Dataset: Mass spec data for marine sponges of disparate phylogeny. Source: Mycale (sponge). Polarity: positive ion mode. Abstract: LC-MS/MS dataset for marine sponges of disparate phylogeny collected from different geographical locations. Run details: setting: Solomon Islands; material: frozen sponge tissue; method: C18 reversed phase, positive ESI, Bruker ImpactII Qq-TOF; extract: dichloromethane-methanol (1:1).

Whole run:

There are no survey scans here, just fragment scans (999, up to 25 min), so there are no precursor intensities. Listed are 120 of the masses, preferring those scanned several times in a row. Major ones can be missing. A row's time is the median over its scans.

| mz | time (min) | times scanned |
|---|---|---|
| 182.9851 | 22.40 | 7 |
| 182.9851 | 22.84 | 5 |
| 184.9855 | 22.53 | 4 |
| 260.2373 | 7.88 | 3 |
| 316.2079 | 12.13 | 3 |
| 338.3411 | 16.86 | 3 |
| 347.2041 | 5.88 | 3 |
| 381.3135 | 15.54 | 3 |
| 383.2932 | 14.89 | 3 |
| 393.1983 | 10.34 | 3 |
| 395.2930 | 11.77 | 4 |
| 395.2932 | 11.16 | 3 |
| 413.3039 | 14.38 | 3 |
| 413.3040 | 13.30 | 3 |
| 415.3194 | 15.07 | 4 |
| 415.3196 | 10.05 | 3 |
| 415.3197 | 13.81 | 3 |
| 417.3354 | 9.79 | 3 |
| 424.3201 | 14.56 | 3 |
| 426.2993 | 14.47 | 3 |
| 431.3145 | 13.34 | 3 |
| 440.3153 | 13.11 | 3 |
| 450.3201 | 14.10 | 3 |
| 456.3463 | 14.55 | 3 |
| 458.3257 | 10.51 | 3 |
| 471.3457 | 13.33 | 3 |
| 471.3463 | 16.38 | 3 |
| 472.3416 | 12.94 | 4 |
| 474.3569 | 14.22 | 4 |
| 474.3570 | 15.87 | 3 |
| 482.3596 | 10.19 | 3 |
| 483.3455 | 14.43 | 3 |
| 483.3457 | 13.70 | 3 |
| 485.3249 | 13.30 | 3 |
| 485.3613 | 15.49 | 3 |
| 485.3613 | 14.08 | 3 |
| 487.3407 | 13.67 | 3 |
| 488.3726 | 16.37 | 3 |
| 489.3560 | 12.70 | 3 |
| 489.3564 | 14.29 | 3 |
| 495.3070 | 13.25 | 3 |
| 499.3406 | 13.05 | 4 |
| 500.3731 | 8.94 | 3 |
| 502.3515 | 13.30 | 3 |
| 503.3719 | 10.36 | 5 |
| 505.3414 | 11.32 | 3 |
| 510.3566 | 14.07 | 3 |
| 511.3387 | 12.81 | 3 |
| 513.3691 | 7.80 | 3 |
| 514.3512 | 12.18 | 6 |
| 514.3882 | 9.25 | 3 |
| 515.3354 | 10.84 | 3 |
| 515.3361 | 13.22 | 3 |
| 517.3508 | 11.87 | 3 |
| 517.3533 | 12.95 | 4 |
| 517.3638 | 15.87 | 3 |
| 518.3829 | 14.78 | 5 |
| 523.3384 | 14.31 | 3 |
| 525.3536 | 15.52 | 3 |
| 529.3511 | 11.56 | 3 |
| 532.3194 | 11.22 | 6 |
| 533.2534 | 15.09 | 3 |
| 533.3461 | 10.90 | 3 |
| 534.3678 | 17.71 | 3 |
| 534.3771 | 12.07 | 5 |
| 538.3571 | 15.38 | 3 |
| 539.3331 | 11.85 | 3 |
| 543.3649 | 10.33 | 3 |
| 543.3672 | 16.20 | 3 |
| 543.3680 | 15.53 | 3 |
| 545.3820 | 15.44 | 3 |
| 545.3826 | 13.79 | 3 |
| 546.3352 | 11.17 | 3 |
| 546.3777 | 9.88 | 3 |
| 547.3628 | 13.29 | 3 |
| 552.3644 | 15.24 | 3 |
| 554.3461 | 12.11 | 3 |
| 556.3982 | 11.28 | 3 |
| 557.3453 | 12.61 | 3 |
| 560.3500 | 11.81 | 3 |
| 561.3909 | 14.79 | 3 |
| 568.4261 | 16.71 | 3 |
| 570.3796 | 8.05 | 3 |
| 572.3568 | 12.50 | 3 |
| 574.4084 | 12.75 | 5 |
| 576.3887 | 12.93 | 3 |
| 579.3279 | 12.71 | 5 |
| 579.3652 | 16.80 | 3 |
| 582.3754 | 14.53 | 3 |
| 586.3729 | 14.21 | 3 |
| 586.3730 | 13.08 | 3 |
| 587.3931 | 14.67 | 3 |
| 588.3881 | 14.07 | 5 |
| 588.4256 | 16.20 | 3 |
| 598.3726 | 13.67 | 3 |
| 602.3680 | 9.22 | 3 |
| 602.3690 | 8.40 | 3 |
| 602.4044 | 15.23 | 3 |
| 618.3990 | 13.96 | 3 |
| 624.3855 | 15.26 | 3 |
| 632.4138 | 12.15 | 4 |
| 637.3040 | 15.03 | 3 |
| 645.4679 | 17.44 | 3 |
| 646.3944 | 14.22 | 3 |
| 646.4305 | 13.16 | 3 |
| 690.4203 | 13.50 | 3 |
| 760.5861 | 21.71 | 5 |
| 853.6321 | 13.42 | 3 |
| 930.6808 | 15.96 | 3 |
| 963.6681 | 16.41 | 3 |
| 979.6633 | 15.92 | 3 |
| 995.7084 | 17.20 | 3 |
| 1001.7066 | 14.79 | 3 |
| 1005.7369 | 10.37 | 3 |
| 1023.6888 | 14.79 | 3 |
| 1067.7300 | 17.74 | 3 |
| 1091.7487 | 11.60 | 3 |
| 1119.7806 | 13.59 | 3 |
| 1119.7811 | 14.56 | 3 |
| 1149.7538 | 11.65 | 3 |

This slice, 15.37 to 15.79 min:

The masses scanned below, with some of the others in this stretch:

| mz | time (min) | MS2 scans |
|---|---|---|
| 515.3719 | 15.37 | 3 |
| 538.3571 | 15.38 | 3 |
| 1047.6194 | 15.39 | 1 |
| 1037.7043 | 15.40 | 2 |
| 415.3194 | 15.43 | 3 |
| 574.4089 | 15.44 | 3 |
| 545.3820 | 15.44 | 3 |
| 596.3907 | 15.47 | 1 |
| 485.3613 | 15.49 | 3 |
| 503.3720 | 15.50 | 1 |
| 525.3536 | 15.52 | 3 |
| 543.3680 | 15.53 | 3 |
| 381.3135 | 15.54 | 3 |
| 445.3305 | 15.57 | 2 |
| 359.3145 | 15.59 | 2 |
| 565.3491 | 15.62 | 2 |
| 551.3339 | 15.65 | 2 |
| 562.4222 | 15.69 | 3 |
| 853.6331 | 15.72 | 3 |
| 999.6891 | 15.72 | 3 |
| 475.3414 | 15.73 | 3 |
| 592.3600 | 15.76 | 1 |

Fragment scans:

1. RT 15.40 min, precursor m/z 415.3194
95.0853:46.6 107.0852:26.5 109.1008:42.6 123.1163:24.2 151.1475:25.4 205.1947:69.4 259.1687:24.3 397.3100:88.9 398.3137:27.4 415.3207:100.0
The ion is C27H43O3+.
Annotated peaks: 95.0853 C7H11+ | 107.0852 C8H11+ | 109.1008 C8H13+ | 259.1687 C17H23O2+ | 397.3100 C27H41O2+ loss of H2O | 415.3207 C27H43O3+ precursor

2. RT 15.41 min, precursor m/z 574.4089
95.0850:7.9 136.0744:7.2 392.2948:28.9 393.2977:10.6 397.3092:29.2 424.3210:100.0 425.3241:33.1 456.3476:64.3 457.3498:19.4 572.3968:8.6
C34H56NO6+; most likely C34H55NO6 as [M+H]+. No structure assigned.
Annotated peaks: 95.0850 C7H11+ | 136.0744 C8H10NO+ | 397.3092 C27H41O2+ | 424.3210 C28H42NO2+ | 456.3476 C29H46NO3+

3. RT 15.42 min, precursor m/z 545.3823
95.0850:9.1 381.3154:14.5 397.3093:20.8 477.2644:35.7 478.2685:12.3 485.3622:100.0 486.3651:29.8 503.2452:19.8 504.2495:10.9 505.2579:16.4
Tentative composition C33H53O6+.
Annotated peaks: 95.0850 C7H11+ | 381.3154 C27H41O+ | 397.3093 C27H41O2+ | 485.3622 C31H49O4+ loss of C2H4O2

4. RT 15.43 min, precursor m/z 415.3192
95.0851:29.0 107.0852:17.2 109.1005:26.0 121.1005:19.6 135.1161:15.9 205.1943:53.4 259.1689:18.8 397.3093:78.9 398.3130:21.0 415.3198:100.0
The ion is C27H43O3+.
Annotated peaks: 95.0851 C7H11+ | 107.0852 C8H11+ | 109.1005 C8H13+ | 259.1689 C17H23O2+ | 397.3093 C27H41O2+ loss of H2O | 415.3198 C27H43O3+ precursor

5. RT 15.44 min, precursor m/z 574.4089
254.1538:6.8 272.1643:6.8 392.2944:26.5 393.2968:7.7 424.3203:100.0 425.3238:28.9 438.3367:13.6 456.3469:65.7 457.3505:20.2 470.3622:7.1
C34H56NO6+; most likely C34H55NO6 as [M+H]+. No structure assigned.
Annotated peaks: 254.1538 C17H20NO+ | 272.1643 C17H22NO2+ | 424.3203 C28H42NO2+ | 438.3367 C29H44NO2+ | 456.3469 C29H46NO3+ | 470.3622 C30H48NO3+

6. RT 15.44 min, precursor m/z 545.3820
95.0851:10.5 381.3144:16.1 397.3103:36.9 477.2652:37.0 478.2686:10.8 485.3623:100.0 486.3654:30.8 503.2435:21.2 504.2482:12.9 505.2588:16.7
Tentative composition C33H53O6+.
Annotated peaks: 95.0851 C7H11+ | 381.3144 C27H41O+ | 397.3103 C27H41O2+ | 485.3623 C31H49O4+ loss of C2H4O2

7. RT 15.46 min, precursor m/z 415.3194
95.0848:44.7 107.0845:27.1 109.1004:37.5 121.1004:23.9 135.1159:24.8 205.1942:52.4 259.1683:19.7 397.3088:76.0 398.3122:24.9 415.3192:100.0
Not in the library, but it fragments like Alpha-Boswellic acid (CC1(C)CCC2(C)CCC3(C)C(=CCC4C5(C)CCC(O)C(C)(C(=O)O)C5CCC43C)C2C1) offset by -42.0470 = -C3H6. 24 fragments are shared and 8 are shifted. That gives C27H42O3 ([M+H]+). The formula is firmer than the structure.
Annotated peaks: 95.0848 C7H11+ | 107.0845 C8H11+ | 109.1004 C8H13+ | 397.3088 C27H41O2+ loss of H2O | 415.3192 C27H43O3+ precursor

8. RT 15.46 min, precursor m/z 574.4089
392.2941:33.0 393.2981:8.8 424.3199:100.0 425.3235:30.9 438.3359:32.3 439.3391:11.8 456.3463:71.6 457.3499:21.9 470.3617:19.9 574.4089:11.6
C34H56NO6+; most likely C34H55NO6 as [M+H]+. No structure assigned.
Annotated peaks: 424.3199 C28H42NO2+ | 438.3359 C29H44NO2+ | 456.3463 C29H46NO3+ | 470.3617 C30H48NO3+ | 574.4089 C34H56NO6+ precursor

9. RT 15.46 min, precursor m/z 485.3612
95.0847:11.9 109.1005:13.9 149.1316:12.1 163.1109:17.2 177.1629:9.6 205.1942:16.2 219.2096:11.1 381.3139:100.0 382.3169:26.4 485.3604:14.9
The ion is C31H49O4+.
Annotated peaks: 95.0847 C7H11+ | 109.1005 C8H13+ | 149.1316 C11H17+ | 163.1109 C11H15O+ | 177.1629 C13H21+ | 219.2096 C16H27+ | 381.3139 C27H41O+ | 485.3604 C31H49O4+ precursor

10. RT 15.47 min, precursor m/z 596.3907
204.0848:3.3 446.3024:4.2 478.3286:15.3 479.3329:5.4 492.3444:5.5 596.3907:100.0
Elutes with scan 2, and the two masses fit one molecule, C34H55NO6, as [M+H]+ there and [M+Na]+ here. That would make the ion C34H55NNaO6+.
Annotated peaks: 446.3024 C28H41NNaO2+ | 596.3907 C34H55NNaO6+ precursor

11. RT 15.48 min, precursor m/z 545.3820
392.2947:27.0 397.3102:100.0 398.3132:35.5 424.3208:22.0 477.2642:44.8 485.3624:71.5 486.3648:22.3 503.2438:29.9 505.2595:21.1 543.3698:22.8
Tentative composition C33H53O6+.
Annotated peaks: 397.3102 C27H41O2+ | 485.3624 C31H49O4+ loss of C2H4O2

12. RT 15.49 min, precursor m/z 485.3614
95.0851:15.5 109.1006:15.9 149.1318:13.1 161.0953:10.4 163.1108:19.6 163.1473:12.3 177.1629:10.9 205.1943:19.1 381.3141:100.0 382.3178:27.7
The ion is C31H49O4+.
Annotated peaks: 95.0851 C7H11+ | 109.1006 C8H13+ | 149.1318 C11H17+ | 161.0953 C11H13O+ | 163.1108 C11H15O+ | 163.1473 C12H19+ | 177.1629 C13H21+ | 381.3141 C27H41O+

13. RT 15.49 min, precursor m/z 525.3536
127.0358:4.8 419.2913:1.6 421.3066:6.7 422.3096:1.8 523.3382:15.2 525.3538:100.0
Tentative composition C33H49O5+. This ion alone may not settle the call.

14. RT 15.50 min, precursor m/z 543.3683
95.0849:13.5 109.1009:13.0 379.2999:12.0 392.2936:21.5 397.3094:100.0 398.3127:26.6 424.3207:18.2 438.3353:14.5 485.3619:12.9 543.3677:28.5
C33H51O6+; most likely C33H50O6 as [M+H]+. No structure assigned.
Annotated peaks: 95.0849 C7H11+ | 109.1009 C8H13+ | 379.2999 C27H39O+ | 397.3094 C27H41O2+ | 485.3619 C31H49O4+ loss of C2H2O2 | 543.3677 C33H51O6+ precursor

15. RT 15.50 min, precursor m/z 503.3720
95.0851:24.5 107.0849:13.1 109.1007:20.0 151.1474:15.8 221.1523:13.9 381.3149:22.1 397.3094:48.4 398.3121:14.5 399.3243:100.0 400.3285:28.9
Tentative composition C31H51O5+.
Annotated peaks: 95.0851 C7H11+ | 107.0849 C8H11+ | 109.1007 C8H13+ | 221.1523 C14H21O2+ | 381.3149 C27H41O+ | 397.3094 C27H41O2+ | 399.3243 C27H43O2+

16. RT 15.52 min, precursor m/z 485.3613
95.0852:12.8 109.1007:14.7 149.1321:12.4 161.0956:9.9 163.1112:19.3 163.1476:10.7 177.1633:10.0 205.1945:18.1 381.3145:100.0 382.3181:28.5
The ion is C31H49O4+.
Annotated peaks: 95.0852 C7H11+ | 109.1007 C8H13+ | 149.1321 C11H17+ | 161.0956 C11H13O+ | 163.1112 C11H15O+ | 163.1476 C12H19+ | 177.1633 C13H21+ | 381.3145 C27H41O+

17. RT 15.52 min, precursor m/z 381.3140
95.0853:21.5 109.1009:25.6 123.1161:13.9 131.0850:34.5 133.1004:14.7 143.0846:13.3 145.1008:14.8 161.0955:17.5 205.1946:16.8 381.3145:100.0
Level 4: C27H41O+.
Annotated peaks: 95.0853 C7H11+ | 109.1009 C8H13+ | 131.0850 C10H11+ | 133.1004 C10H13+ | 143.0846 C11H11+ | 145.1008 C11H13+ | 161.0955 C11H13O+ | 381.3145 C27H41O+ precursor

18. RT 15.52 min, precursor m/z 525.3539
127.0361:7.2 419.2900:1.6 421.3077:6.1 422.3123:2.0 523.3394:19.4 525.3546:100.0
Tentative composition C31H50NaO5+. This ion alone may not settle the call.

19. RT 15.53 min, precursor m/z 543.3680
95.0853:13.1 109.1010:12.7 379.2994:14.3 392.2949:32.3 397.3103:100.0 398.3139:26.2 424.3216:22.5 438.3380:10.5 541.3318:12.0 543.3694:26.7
C33H51O6+; most likely C33H50O6 as [M+H]+. No structure assigned.
Annotated peaks: 95.0853 C7H11+ | 109.1010 C8H13+ | 379.2994 C27H39O+ | 397.3103 C27H41O2+ | 543.3694 C33H51O6+ precursor

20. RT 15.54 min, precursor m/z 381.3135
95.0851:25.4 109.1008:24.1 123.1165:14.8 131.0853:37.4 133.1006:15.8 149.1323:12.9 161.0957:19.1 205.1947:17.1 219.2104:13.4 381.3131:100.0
Formula only (level 4): ion C27H41O+; adduct uncertain.
Annotated peaks: 95.0851 C7H11+ | 109.1008 C8H13+ | 131.0853 C10H11+ | 133.1006 C10H13+ | 149.1323 C11H17+ | 161.0957 C11H13O+ | 219.2104 C16H27+ | 381.3131 C27H41O+ precursor

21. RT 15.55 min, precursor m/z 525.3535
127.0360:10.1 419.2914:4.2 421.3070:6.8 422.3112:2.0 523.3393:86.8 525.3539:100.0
Tentative composition C33H49O5+. This ion alone may not settle the call.

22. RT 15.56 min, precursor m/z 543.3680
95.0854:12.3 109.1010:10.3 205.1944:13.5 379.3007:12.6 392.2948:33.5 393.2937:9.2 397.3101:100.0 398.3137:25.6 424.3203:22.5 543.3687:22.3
C33H51O6+; most likely C33H50O6 as [M+H]+. No structure assigned.
Annotated peaks: 95.0854 C7H11+ | 109.1010 C8H13+ | 379.3007 C27H39O+ | 397.3101 C27H41O2+ | 543.3687 C33H51O6+ precursor

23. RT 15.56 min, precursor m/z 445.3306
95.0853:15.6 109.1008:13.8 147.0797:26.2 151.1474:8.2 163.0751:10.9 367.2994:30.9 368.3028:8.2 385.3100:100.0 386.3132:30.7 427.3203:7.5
The ion is C28H45O4+.
Annotated peaks: 95.0853 C7H11+ | 109.1008 C8H13+ | 147.0797 C10H11O+ | 163.0751 C10H11O2+ | 367.2994 C26H39O+ loss of C2H6O3 | 385.3100 C26H41O2+ loss of C2H4O2 | 427.3203 C28H43O3+ loss of H2O

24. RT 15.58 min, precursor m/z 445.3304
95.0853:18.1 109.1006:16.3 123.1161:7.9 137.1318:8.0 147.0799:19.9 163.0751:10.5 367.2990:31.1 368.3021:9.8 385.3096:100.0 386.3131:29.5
The ion is C28H45O4+.
Annotated peaks: 95.0853 C7H11+ | 109.1006 C8H13+ | 147.0799 C10H11O+ | 163.0751 C10H11O2+ | 367.2990 C26H39O+ loss of C2H6O3 | 385.3096 C26H41O2+ loss of C2H4O2

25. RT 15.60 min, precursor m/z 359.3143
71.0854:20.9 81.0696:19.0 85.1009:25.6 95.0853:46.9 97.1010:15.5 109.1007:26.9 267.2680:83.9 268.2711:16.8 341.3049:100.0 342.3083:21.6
C21H42O4, [M+H]+: MG 18:0 or an isomer (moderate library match).
Annotated peaks: 71.0854 C5H11+ | 81.0696 C6H9+ | 85.1009 C6H13+ | 95.0853 C7H11+ | 97.1010 C7H13+ | 109.1007 C8H13+ | 267.2680 C18H35O+ loss of C3H8O3 | 341.3049 C21H41O3+ loss of H2O

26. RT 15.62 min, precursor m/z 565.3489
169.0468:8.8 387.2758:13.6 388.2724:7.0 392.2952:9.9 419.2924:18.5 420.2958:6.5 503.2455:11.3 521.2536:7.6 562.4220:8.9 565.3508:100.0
The ion is C33H50NaO6+. This ion alone may not settle the call.

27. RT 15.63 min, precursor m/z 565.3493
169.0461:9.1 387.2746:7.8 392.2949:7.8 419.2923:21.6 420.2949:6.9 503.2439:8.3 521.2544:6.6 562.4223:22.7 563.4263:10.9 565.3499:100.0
The ion is C33H50NaO6+. This ion alone may not settle the call.

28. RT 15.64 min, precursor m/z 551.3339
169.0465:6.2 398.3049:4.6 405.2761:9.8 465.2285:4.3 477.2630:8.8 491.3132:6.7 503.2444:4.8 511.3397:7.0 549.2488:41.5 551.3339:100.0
C32H48NaO6+; most likely C32H48O6 as [M+Na]+. No structure assigned.

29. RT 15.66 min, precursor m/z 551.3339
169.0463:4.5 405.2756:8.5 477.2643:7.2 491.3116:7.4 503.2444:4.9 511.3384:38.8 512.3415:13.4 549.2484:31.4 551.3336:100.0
C32H48NaO6+; most likely C32H48O6 as [M+Na]+. No structure assigned.
Annotated peaks: 169.0463 C6H10NaO4+ | 405.2756 C26H38NaO2+ | 491.3116 C30H44NaO4+ loss of C2H4O2 | 551.3336 C32H48NaO6+ precursor

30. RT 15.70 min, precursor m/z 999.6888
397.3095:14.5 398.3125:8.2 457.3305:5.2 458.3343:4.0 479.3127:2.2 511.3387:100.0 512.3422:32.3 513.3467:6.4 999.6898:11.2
Tentative composition C60H96NaO10+.

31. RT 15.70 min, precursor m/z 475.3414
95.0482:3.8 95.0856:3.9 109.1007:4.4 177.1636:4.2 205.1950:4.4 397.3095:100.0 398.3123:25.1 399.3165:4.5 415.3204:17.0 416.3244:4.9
The ion is C29H47O5+.
Annotated peaks: 109.1007 C8H13+ | 177.1636 C13H21+ | 397.3095 C27H41O2+ loss of C2H6O3 | 415.3204 C27H43O3+ loss of C2H4O2

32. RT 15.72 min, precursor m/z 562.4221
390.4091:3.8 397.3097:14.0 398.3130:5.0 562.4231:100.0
Tentative composition C32H61KNO4+. This ion alone may not settle the call.
Annotated peaks: 390.4091 C27H52N+ | 562.4231 C32H61KNO4+ precursor

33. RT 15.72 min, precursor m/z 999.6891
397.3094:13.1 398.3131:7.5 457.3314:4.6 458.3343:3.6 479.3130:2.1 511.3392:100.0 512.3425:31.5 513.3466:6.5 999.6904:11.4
Tentative composition C60H96NaO10+.
Annotated peaks: 457.3314 C29H45O4+ | 999.6904 C60H96NaO10+ precursor

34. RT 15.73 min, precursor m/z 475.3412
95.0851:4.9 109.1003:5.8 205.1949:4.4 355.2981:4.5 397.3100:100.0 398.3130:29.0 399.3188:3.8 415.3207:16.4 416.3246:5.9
The ion is C29H47O5+.
Annotated peaks: 95.0851 C7H11+ | 109.1003 C8H13+ | 355.2981 C25H39O+ | 397.3100 C27H41O2+ loss of C2H6O3 | 415.3207 C27H43O3+ loss of C2H4O2

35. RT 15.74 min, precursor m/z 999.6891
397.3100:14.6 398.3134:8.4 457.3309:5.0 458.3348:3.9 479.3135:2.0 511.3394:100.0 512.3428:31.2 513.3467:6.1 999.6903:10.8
Tentative composition C60H96NaO10+.
Annotated peaks: 397.3100 C27H41O2+ | 999.6903 C60H96NaO10+ precursor

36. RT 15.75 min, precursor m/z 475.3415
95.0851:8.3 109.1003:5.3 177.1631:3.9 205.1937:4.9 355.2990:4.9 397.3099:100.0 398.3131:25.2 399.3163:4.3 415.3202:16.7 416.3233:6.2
The ion is C29H47O5+.
Annotated peaks: 95.0851 C7H11+ | 109.1003 C8H13+ | 355.2990 C25H39O+ | 397.3099 C27H41O2+ loss of C2H6O3 | 415.3202 C27H43O3+ loss of C2H4O2

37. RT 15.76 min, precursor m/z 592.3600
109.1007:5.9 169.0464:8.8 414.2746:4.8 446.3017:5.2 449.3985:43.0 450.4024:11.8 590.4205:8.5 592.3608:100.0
Neutral losses: C6H10O4 to 446.3017. Low-mass fragments fit 109.1007 C8H13+.

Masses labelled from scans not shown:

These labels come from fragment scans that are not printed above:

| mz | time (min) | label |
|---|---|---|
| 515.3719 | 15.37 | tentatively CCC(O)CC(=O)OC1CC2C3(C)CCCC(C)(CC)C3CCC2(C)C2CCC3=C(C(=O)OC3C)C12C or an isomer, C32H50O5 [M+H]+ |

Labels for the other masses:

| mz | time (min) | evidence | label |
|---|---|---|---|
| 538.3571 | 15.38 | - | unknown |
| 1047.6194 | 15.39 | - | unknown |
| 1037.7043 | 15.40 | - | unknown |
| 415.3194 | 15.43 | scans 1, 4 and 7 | probably C27H42O3 [M+H]+ |
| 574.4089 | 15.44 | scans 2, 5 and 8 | probably C34H55NO6 [M+H]+ |
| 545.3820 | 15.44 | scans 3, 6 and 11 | tentatively C33H53O6+ |
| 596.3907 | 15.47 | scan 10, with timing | probably [M+Na]+ of the molecule that gives 574.4089 (C34H55NO6) |
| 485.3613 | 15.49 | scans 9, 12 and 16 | C31H49O4+ |
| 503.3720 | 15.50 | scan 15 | tentatively C31H51O5+ |
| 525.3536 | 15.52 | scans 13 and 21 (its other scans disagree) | tentatively C33H49O5+ |
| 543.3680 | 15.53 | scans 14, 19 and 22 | probably C33H50O6 [M+H]+ |
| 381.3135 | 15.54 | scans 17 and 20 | C27H41O+ |
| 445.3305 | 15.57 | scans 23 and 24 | C28H45O4+ |
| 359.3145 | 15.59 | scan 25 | tentatively MG 18:0 or an isomer, C21H42O4 [M+H]+ |
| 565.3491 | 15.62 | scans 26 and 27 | probably C33H50NaO6+ |
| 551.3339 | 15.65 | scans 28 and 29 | probably C32H48O6 [M+Na]+ |
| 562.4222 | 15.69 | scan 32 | tentatively C32H61KNO4+ |
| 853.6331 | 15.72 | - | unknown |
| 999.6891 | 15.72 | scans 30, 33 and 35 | tentatively C60H96NaO10+ |
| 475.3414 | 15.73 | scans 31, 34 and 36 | C29H47O5+ |
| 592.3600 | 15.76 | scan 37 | unknown |

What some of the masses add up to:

- At 15.44 min, 2 masses probably come from one molecule, C34H55NO6: 574.4089 [M+H]+ and 596.3907 [M+Na]+.